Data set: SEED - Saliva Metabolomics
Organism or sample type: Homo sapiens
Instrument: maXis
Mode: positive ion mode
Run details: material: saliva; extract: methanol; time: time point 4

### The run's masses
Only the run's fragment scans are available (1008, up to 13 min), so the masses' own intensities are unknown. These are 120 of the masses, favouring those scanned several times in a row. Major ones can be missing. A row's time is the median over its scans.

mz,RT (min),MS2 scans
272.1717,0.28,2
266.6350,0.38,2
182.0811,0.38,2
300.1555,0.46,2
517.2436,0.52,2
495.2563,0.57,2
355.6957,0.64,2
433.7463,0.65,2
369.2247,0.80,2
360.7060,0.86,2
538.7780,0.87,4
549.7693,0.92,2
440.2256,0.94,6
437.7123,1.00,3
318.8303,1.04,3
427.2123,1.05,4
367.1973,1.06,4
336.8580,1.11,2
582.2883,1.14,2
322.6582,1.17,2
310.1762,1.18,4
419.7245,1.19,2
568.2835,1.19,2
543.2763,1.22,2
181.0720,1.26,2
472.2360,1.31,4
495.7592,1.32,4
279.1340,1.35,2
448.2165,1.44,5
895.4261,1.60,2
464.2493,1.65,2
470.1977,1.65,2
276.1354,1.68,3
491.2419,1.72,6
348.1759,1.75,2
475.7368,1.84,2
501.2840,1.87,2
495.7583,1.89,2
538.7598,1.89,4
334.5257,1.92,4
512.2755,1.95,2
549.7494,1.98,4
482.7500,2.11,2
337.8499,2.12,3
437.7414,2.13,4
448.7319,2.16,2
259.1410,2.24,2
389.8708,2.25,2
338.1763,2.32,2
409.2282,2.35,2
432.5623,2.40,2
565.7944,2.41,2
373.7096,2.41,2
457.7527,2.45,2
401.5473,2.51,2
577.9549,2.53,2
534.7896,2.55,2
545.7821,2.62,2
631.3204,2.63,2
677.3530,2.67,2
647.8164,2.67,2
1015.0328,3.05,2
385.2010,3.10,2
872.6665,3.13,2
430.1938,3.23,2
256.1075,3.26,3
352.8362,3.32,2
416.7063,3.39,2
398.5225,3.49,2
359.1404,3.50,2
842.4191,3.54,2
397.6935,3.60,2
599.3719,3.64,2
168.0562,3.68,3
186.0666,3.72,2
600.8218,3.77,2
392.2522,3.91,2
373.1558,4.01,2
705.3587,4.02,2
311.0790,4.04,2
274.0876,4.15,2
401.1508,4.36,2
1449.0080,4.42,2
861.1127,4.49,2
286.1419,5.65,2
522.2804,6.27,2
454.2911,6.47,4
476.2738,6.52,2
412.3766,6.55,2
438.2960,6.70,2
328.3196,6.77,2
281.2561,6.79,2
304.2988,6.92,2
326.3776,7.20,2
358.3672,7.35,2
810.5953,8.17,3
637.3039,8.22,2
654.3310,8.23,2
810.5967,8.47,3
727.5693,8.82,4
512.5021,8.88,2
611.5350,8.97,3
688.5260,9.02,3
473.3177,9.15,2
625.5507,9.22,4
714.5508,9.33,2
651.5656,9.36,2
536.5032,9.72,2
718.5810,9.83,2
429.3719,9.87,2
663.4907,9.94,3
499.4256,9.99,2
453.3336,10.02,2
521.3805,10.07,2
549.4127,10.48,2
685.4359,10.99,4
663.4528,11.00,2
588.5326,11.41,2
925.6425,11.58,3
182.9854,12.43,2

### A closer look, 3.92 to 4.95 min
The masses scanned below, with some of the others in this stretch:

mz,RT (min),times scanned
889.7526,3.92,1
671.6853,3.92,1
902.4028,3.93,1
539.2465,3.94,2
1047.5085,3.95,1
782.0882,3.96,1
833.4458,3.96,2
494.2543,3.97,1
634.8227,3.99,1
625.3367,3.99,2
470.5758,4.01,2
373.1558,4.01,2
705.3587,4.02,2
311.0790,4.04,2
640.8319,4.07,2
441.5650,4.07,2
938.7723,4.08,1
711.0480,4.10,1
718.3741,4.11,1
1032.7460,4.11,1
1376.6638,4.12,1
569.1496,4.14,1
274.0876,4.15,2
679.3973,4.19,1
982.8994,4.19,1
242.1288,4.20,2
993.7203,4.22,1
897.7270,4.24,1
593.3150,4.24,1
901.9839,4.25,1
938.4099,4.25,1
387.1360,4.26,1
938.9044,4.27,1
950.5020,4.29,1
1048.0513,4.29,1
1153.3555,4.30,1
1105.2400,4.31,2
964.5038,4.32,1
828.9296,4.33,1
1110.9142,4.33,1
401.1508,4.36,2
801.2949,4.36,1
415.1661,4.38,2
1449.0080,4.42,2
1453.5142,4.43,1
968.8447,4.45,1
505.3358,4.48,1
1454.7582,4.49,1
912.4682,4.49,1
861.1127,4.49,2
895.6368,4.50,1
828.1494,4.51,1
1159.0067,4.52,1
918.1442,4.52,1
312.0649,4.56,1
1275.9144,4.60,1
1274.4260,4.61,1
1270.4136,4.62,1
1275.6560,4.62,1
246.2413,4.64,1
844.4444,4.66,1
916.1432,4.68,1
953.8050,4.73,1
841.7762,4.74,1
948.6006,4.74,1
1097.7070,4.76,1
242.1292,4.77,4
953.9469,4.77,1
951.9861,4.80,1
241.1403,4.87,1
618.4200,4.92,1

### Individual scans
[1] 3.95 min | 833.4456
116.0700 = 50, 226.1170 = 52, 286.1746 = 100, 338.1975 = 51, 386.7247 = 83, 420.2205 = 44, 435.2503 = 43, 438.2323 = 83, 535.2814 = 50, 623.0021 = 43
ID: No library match. Formula: undetermined. Small ions: 116.0700 C5H10NO2+.

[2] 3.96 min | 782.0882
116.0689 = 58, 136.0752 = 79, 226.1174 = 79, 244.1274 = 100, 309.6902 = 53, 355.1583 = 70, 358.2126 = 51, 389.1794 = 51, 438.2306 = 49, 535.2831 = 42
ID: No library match. Formula: undetermined. Small ions: 116.0689 C5H10NO2+.

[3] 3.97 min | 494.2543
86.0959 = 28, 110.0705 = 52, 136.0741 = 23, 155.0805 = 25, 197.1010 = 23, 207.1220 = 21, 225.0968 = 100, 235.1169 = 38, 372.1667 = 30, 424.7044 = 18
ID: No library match. Formula: undetermined. Small ions: 86.0959 C5H12N+.

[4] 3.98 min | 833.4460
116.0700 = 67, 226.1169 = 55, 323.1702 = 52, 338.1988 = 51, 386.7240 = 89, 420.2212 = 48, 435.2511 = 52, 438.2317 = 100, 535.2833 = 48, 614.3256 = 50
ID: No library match. Formula: undetermined. Small ions: 116.0700 C5H10NO2+.

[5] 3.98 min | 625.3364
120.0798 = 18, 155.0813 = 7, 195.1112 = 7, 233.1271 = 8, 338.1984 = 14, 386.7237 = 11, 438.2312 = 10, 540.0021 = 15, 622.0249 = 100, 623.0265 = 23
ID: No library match. Formula: undetermined.

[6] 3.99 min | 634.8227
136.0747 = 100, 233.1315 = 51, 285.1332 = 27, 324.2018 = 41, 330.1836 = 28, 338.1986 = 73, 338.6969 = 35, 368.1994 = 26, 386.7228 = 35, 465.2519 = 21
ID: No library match. Formula: undetermined.

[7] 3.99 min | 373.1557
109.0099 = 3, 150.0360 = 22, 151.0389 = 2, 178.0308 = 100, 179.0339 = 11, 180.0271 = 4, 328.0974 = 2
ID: [M+H]+ of Desacetyldiltiazem (C20H24N2O3S); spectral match. COc1ccc(C2Sc3ccccc3N(CCN(C)C)C(=O)C2O)cc1.
Peak formulas, by exact mass: m/z 328.0974 C18H18NO3S+ loss of C2H7N; m/z 178.0308 C9H8NOS+; m/z 150.0360 C8H8NS+

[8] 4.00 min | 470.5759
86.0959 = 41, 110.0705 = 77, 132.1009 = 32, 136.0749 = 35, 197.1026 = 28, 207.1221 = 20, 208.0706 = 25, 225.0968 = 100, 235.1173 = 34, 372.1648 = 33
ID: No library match. Formula: undetermined. Small ions: 86.0959 C5H12N+.

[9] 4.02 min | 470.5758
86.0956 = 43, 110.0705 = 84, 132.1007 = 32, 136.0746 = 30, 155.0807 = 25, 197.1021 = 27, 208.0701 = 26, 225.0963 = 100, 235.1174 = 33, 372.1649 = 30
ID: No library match. Formula: undetermined. Small ions: 86.0956 C5H12N+.

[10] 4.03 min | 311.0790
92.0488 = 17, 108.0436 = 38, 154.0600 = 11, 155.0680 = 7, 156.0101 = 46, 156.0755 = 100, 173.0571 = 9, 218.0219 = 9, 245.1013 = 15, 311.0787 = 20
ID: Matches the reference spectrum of Sulfadimethoxine. Formula C12H14N4O4S, ion [M+H]+, structure COc1cc(NS(=O)(=O)c2ccc(N)cc2)nc(OC)n1. The isomer Sulfadoxine (COc1ncnc(NS(=O)(=O)c2ccc(N)cc2)c1OC) fits about as well. Compound class: Benzenoids / Benzene and substituted derivatives.
Peak formulas, by exact mass: m/z 311.0787 C12H15N4O4S+ precursor; m/z 245.1013 C12H13N4O2+ loss of H2O2S; m/z 218.0219 C6H8N3O4S+ loss of C6H7N; m/z 156.0755 C6H10N3O2+; m/z 156.0101 C6H6NO2S+; m/z 154.0600 C6H8N3O2+; m/z 108.0436 C6H6NO+; m/z 92.0488 C6H6N+

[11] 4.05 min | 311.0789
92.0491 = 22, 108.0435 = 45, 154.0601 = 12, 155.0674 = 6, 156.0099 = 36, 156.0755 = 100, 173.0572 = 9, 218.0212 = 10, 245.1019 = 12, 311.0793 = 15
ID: Putatively Sulfadimethoxine (C12H14N4O4S, [M+H]+): COc1cc(NS(=O)(=O)c2ccc(N)cc2)nc(OC)n1 Ambiguous: Sulfadoxine (COc1ncnc(NS(=O)(=O)c2ccc(N)cc2)c1OC) fits too.
Peak formulas, by exact mass: m/z 311.0793 C12H15N4O4S+ precursor; m/z 245.1019 C12H13N4O2+ loss of H2O2S; m/z 218.0212 C6H8N3O4S+ loss of C6H7N; m/z 156.0755 C6H10N3O2+; m/z 156.0099 C6H6NO2S+; m/z 154.0601 C6H8N3O2+; m/z 108.0435 C6H6NO+; m/z 92.0491 C6H6N+

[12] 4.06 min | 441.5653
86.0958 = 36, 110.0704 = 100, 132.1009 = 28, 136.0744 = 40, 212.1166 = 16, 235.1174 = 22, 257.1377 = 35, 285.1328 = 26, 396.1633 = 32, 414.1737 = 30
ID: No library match. Formula: undetermined. Small ions: 86.0958 C5H12N+.

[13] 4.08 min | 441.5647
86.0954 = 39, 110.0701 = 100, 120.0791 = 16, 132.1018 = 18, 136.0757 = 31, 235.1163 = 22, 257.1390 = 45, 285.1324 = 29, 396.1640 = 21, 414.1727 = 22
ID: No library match. Formula: undetermined. Small ions: 86.0954 C5H12N+.

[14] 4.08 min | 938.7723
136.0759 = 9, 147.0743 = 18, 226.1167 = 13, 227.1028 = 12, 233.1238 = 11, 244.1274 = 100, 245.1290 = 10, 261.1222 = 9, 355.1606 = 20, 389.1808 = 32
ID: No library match. Formula: undetermined. Small ions: 136.0759 C8H10NO+.

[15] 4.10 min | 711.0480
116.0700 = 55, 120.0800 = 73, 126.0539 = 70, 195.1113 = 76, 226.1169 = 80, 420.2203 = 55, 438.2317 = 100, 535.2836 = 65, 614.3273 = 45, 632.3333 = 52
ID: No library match. Formula: undetermined. Small ions: 120.0800 C8H10N+, 116.0700 C5H10NO2+.

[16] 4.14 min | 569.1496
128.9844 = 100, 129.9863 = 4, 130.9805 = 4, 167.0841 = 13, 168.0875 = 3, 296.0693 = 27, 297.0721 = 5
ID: Tentatively Modafinil, NC(=O)C[S+]([O-])C(c1ccccc1)c1ccccc1 (C15H15NO2S, [2M+Na]+). Another ion of the same compound would help confirm this. Estimated probability 0.55.
Peak formulas, by exact mass: m/z 130.9805 C4H3O3S+

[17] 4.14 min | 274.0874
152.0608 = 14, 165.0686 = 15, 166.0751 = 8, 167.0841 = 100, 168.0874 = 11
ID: Comes out with scan 16, and the two masses fit one molecule, C15H15NO2S, as [2M+Na]+ there and [M+H]+ here. The ion is then C15H16NO2S+.
Peak formulas, by exact mass: m/z 167.0841 C13H11+; m/z 165.0686 C13H9+

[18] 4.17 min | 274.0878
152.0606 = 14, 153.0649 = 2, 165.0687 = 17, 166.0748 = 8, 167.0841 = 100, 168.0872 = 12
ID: Comes out with scan 16, and the two masses fit one molecule, C15H15NO2S, as [2M+Na]+ there and [M+H]+ here. That would make the ion C15H16NO2S+.
Peak formulas, by exact mass: m/z 167.0841 C13H11+; m/z 165.0687 C13H9+

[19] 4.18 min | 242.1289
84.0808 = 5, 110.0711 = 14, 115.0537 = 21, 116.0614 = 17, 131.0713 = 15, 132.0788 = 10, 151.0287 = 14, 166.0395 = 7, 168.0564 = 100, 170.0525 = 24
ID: Tentatively threo-Dihydrobupropion, CC(NC(C)(C)C)C(O)c1cccc(Cl)c1 (C13H20ClNO, [M+H]+). Estimated probability 0.61. Class: Benzene and substituted derivatives.
Peak formulas, by exact mass: m/z 168.0564 C9H11ClN+ loss of C4H10O; m/z 115.0537 C9H7+; m/z 84.0808 C5H10N+
Structure candidates for C13H20ClNO [M+H]+, most likely first: 61% threo-Dihydrobupropion, CC(NC(C)(C)C)C(O)c1cccc(Cl)c1; 39% not listed

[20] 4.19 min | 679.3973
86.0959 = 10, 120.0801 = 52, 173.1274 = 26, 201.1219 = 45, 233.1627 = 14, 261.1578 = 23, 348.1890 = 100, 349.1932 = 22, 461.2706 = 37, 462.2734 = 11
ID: Ion C33H55N6O9+, likely [M+H]+ of C33H54N6O9; structure open. Estimated probability 0.99. Class: Polypeptides.
Peak formulas, by exact mass: m/z 261.1578 C15H21N2O2+; m/z 201.1219 C9H17N2O3+; m/z 173.1274 C8H17N2O2+; m/z 120.0801 C8H10N+; m/z 86.0959 C5H12N+

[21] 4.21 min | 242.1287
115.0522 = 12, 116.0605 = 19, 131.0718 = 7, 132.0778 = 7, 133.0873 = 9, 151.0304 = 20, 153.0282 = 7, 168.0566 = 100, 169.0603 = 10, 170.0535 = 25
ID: Tentatively threo-Dihydrobupropion, CC(NC(C)(C)C)C(O)c1cccc(Cl)c1 (C13H20ClNO, [M+H]+). Estimated probability 0.62.
Peak formulas, by exact mass: m/z 168.0566 C9H11ClN+ loss of C4H10O
Structure candidates for C13H20ClNO [M+H]+, most likely first: 62% threo-Dihydrobupropion, CC(NC(C)(C)C)C(O)c1cccc(Cl)c1; 38% not listed

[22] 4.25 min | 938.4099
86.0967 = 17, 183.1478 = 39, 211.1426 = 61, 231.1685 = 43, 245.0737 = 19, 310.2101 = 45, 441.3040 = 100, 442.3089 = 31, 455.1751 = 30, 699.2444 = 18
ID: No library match. Formula: undetermined. Small ions: 86.0967 C5H12N+.

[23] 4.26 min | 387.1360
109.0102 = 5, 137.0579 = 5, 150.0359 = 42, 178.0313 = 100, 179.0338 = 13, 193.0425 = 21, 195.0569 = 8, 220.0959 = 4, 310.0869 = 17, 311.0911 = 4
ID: Tentatively COc1ccc(C2Sc3ccccc3N(CCN)C(=O)C2OC(C)=O)cc1 (C20H22N2O4S, [M+H]+). Estimated probability 0.66. Class: Benzothiazepines.
Peak formulas, by exact mass: m/z 310.0869 C18H16NO2S+ loss of C2H7NO2; m/z 195.0569 C9H11N2OS+; m/z 193.0425 C9H9N2OS+; m/z 178.0313 C9H8NOS+; m/z 150.0359 C8H8NS+; m/z 137.0579 C8H9O2+; m/z 109.0102 C6H5S+
Structure candidates for C20H22N2O4S [M+H]+, most likely first: 66% COc1ccc(C2Sc3ccccc3N(CCN)C(=O)C2OC(C)=O)cc1; 34% not listed

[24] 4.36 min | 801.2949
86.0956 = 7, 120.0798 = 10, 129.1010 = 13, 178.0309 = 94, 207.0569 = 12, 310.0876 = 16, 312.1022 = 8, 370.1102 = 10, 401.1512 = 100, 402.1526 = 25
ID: Tentatively N-Desmethyl Diltiazem, CNCCN1C(=O)C(OC(C)=O)C(c2ccc(OC)cc2)Sc2ccccc21 (C21H24N2O4S, [2M+H]+). Another ion of the same compound would help confirm this. Estimated probability 0.54.
Peak formulas, by exact mass: m/z 207.0569 C10H11N2OS+; m/z 178.0309 C9H8NOS+; m/z 129.1010 C6H13N2O+; m/z 120.0798 C8H10N+; m/z 86.0956 C5H12N+

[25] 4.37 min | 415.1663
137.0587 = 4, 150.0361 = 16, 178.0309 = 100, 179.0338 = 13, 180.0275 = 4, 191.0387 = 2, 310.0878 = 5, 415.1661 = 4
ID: Neutral formula C22H26N2O4S ([M+H]+); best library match Diltiazem, SMILES c1cc(OC)ccc1C1Sc2ccccc2N(CCN(C)C)C(=O)C1OC(C)=O. Regioisomers cannot be ruled out by MS2.
Peak formulas, by exact mass: m/z 415.1661 C22H27N2O4S+ precursor; m/z 310.0878 C18H16NO2S+; m/z 180.0275 C8H6NO4+; m/z 178.0309 C9H8NOS+; m/z 150.0361 C8H8NS+; m/z 137.0587 C8H9O2+

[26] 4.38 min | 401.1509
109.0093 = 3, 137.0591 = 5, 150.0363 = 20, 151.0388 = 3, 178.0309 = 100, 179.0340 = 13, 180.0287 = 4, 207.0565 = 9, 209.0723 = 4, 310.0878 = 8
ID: Comes out with scan 24, and together they fit one molecule, C21H24N2O4S, as [2M+H]+ there and [M+H]+ here. Likely N-Desmethyl Diltiazem, CNCCN1C(=O)C(OC(C)=O)C(c2ccc(OC)cc2)Sc2ccccc21 (C21H24N2O4S, [M+H]+). Estimated probability 0.74. Class: Benzothiazepines.
Peak formulas, by exact mass: m/z 310.0878 C18H16NO2S+ loss of C3H9NO2; m/z 207.0565 C10H11N2OS+; m/z 178.0309 C9H8NOS+; m/z 150.0363 C8H8NS+; m/z 137.0591 C8H9O2+
Structure candidates for C21H24N2O4S [M+H]+, most likely first: 74% N-Desmethyl Diltiazem, CNCCN1C(=O)C(OC(C)=O)C(c2ccc(OC)cc2)Sc2ccccc21; 26% not listed

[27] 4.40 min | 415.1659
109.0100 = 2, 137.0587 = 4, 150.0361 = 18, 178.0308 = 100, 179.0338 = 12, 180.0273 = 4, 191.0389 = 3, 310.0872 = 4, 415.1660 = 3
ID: Diltiazem, C22H26N2O4S, [M+H]+, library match (level 2). SMILES COc1ccc(C2Sc3ccccc3N(CCN(C)C)C(=O)C2OC(C)=O)cc1.
Peak formulas, by exact mass: m/z 415.1660 C22H27N2O4S+ precursor; m/z 310.0872 C18H16NO2S+; m/z 180.0273 C8H6NO4+; m/z 178.0308 C9H8NOS+; m/z 150.0361 C8H8NS+; m/z 137.0587 C8H9O2+; m/z 109.0100 C6H5S+

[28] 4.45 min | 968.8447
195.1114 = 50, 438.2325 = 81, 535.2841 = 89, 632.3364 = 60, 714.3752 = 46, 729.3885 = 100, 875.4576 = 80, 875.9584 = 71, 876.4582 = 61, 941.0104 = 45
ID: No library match. Formula: undetermined.

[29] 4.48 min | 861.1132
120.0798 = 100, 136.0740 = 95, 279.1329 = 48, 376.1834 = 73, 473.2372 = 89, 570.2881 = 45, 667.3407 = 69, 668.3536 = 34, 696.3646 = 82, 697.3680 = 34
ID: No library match. Formula: undetermined.

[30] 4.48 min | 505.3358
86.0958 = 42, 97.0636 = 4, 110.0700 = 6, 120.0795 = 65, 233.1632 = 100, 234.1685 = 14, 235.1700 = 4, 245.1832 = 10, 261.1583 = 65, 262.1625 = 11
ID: Ion C27H45N4O5+, likely [M+H]+ of C27H44N4O5; structure open. Estimated probability 0.99. Class: Polypeptides.
Peak formulas, by exact mass: m/z 261.1583 C15H21N2O2+; m/z 245.1832 C12H25N2O3+; m/z 233.1632 C14H21N2O+; m/z 120.0795 C8H10N+; m/z 110.0700 C5H8N3+; m/z 97.0636 C6H9O+; m/z 86.0958 C5H12N+

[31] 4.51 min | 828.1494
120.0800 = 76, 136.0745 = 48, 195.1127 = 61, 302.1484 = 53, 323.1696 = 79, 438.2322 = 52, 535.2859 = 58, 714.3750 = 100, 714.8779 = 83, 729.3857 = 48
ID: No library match. Formula: undetermined. Small ions: 120.0800 C8H10N+.

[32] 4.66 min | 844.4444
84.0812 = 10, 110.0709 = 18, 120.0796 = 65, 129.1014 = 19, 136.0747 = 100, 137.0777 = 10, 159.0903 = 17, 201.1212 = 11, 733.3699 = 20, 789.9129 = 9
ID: Best ion formula, uncertain: C36H62N9O14+. The call may need more than this one scan. Estimated probability 0.57.
Peak formulas, by exact mass: m/z 159.0903 C10H11N2+; m/z 136.0747 C8H10NO+; m/z 129.1014 C6H13N2O+; m/z 120.0796 C8H10N+; m/z 110.0709 C5H8N3+; m/z 84.0812 C5H10N+

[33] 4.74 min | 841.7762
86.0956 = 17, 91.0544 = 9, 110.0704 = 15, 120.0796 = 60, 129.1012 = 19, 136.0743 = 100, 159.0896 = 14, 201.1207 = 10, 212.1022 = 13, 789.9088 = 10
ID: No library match. Formula: undetermined. Small ions: 91.0544 C7H7+, 86.0956 C5H12N+.

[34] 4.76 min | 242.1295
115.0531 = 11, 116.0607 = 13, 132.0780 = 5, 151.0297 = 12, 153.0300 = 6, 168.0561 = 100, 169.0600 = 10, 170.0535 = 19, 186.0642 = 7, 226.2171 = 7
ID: [M+H]+ of C13H20ClNO: threo-Dihydrobupropion, CC(NC(C)(C)C)C(O)c1cccc(Cl)c1, or an isomer much like it. Estimated probability 0.90.
Peak formulas, by exact mass: m/z 168.0561 C9H11ClN+ loss of C4H10O; m/z 115.0531 C9H7+
Structure candidates for C13H20ClNO [M+H]+, most likely first: 46% threo-Dihydrobupropion, CC(NC(C)(C)C)C(O)c1cccc(Cl)c1; 54% not listed

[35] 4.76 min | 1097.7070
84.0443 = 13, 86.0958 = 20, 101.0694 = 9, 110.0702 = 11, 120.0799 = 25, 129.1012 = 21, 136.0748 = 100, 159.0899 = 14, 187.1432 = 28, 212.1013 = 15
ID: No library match. Formula: undetermined. Small ions: 101.0694 C4H9N2O+, 86.0958 C5H12N+, 84.0443 C4H6NO+.

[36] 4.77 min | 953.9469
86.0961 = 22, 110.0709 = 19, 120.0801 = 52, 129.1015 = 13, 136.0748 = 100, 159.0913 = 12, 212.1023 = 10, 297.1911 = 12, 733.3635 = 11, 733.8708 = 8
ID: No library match. Formula: undetermined. Small ions: 120.0801 C8H10N+, 86.0961 C5H12N+.

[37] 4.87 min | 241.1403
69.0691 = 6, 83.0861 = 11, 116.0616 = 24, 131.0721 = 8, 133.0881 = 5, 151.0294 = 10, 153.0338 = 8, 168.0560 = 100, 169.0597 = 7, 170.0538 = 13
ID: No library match. Formula: undetermined. Small ions: 83.0861 C6H11+, 69.0691 C5H9+.

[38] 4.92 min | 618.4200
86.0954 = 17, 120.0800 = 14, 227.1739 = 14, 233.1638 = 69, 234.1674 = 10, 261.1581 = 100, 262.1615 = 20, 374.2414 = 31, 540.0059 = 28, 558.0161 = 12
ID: Ion C33H56N5O6+, likely [M+H]+ of C33H55N5O6; structure open. Estimated probability 0.95.
Peak formulas, by exact mass: m/z 261.1581 C15H21N2O2+; m/z 233.1638 C14H21N2O+; m/z 227.1739 C12H23N2O2+; m/z 120.0800 C8H10N+; m/z 86.0954 C5H12N+

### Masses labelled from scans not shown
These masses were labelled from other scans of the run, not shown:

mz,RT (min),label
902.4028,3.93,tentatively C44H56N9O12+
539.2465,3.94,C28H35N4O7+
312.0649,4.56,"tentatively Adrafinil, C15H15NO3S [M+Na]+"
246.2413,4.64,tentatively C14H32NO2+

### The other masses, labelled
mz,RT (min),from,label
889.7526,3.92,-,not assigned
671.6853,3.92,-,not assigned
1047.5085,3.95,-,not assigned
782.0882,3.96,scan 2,not assigned
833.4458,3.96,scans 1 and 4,not assigned
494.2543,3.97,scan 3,not assigned
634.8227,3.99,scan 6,not assigned
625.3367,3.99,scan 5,not assigned
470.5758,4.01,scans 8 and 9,not assigned
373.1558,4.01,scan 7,"putatively Desacetyldiltiazem, C20H24N2O3S [M+H]+"
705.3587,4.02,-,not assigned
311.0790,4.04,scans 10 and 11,"putatively Sulfadimethoxine or an isomer, C12H14N4O4S [M+H]+, often an added standard"
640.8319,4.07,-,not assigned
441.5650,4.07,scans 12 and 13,not assigned
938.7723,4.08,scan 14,not assigned
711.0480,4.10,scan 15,not assigned
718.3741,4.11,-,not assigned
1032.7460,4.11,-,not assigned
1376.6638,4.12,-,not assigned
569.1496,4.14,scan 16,"tentatively Modafinil, C15H15NO2S [2M+Na]+"
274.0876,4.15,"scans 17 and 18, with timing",probably [M+H]+ of the molecule that gives 569.1496 (tentatively Modafinil)
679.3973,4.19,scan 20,probably C33H54N6O9 [M+H]+
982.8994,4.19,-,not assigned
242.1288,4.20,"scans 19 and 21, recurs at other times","tentatively threo-Dihydrobupropion, C13H20ClNO [M+H]+ (perhaps background, or a peak's tail)"
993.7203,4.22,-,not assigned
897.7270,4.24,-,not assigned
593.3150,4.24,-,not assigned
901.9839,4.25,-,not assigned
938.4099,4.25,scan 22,not assigned
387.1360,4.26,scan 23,"tentatively COc1ccc(C2Sc3ccccc3N(CCN)C(=O)C2OC(C)=O)cc1, C20H22N2O4S [M+H]+"
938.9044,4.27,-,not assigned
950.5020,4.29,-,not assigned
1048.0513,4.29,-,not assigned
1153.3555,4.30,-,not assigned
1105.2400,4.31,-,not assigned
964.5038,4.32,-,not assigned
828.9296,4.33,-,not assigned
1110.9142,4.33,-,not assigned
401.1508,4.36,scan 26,"likely N-Desmethyl Diltiazem, C21H24N2O4S [M+H]+"
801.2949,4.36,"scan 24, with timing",probably [2M+H]+ of the molecule that gives 401.1508 (likely N-Desmethyl Diltiazem)
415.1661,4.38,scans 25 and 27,"putatively Diltiazem, C22H26N2O4S [M+H]+"
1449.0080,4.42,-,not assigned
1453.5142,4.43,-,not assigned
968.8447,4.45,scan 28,not assigned
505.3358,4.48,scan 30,probably C27H44N4O5 [M+H]+
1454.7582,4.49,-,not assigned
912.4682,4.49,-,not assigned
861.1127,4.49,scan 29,not assigned
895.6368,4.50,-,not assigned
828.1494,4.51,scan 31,not assigned
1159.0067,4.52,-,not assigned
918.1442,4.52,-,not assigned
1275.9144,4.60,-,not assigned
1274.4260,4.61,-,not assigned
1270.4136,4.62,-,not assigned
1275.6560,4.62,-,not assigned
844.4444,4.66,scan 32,tentatively C36H62N9O14+
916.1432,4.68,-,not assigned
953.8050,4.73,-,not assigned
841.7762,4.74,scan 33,not assigned
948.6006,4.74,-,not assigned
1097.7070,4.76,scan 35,not assigned
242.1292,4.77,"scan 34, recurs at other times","threo-Dihydrobupropion or an isomer, C13H20ClNO [M+H]+ (perhaps background, or a peak's tail)"
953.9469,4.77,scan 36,not assigned
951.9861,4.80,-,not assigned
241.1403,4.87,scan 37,not assigned
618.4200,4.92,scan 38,probably C33H55N5O6 [M+H]+

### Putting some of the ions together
- At 4.14 min, 2 masses probably come from one molecule, tentatively Modafinil (C15H15NO2S): 569.1496 [2M+Na]+ and 274.0876 [M+H]+.
- At 4.36 min, 2 masses probably come from one molecule, likely N-Desmethyl Diltiazem (C21H24N2O4S): 401.1508 [M+H]+ and 801.2949 [2M+H]+.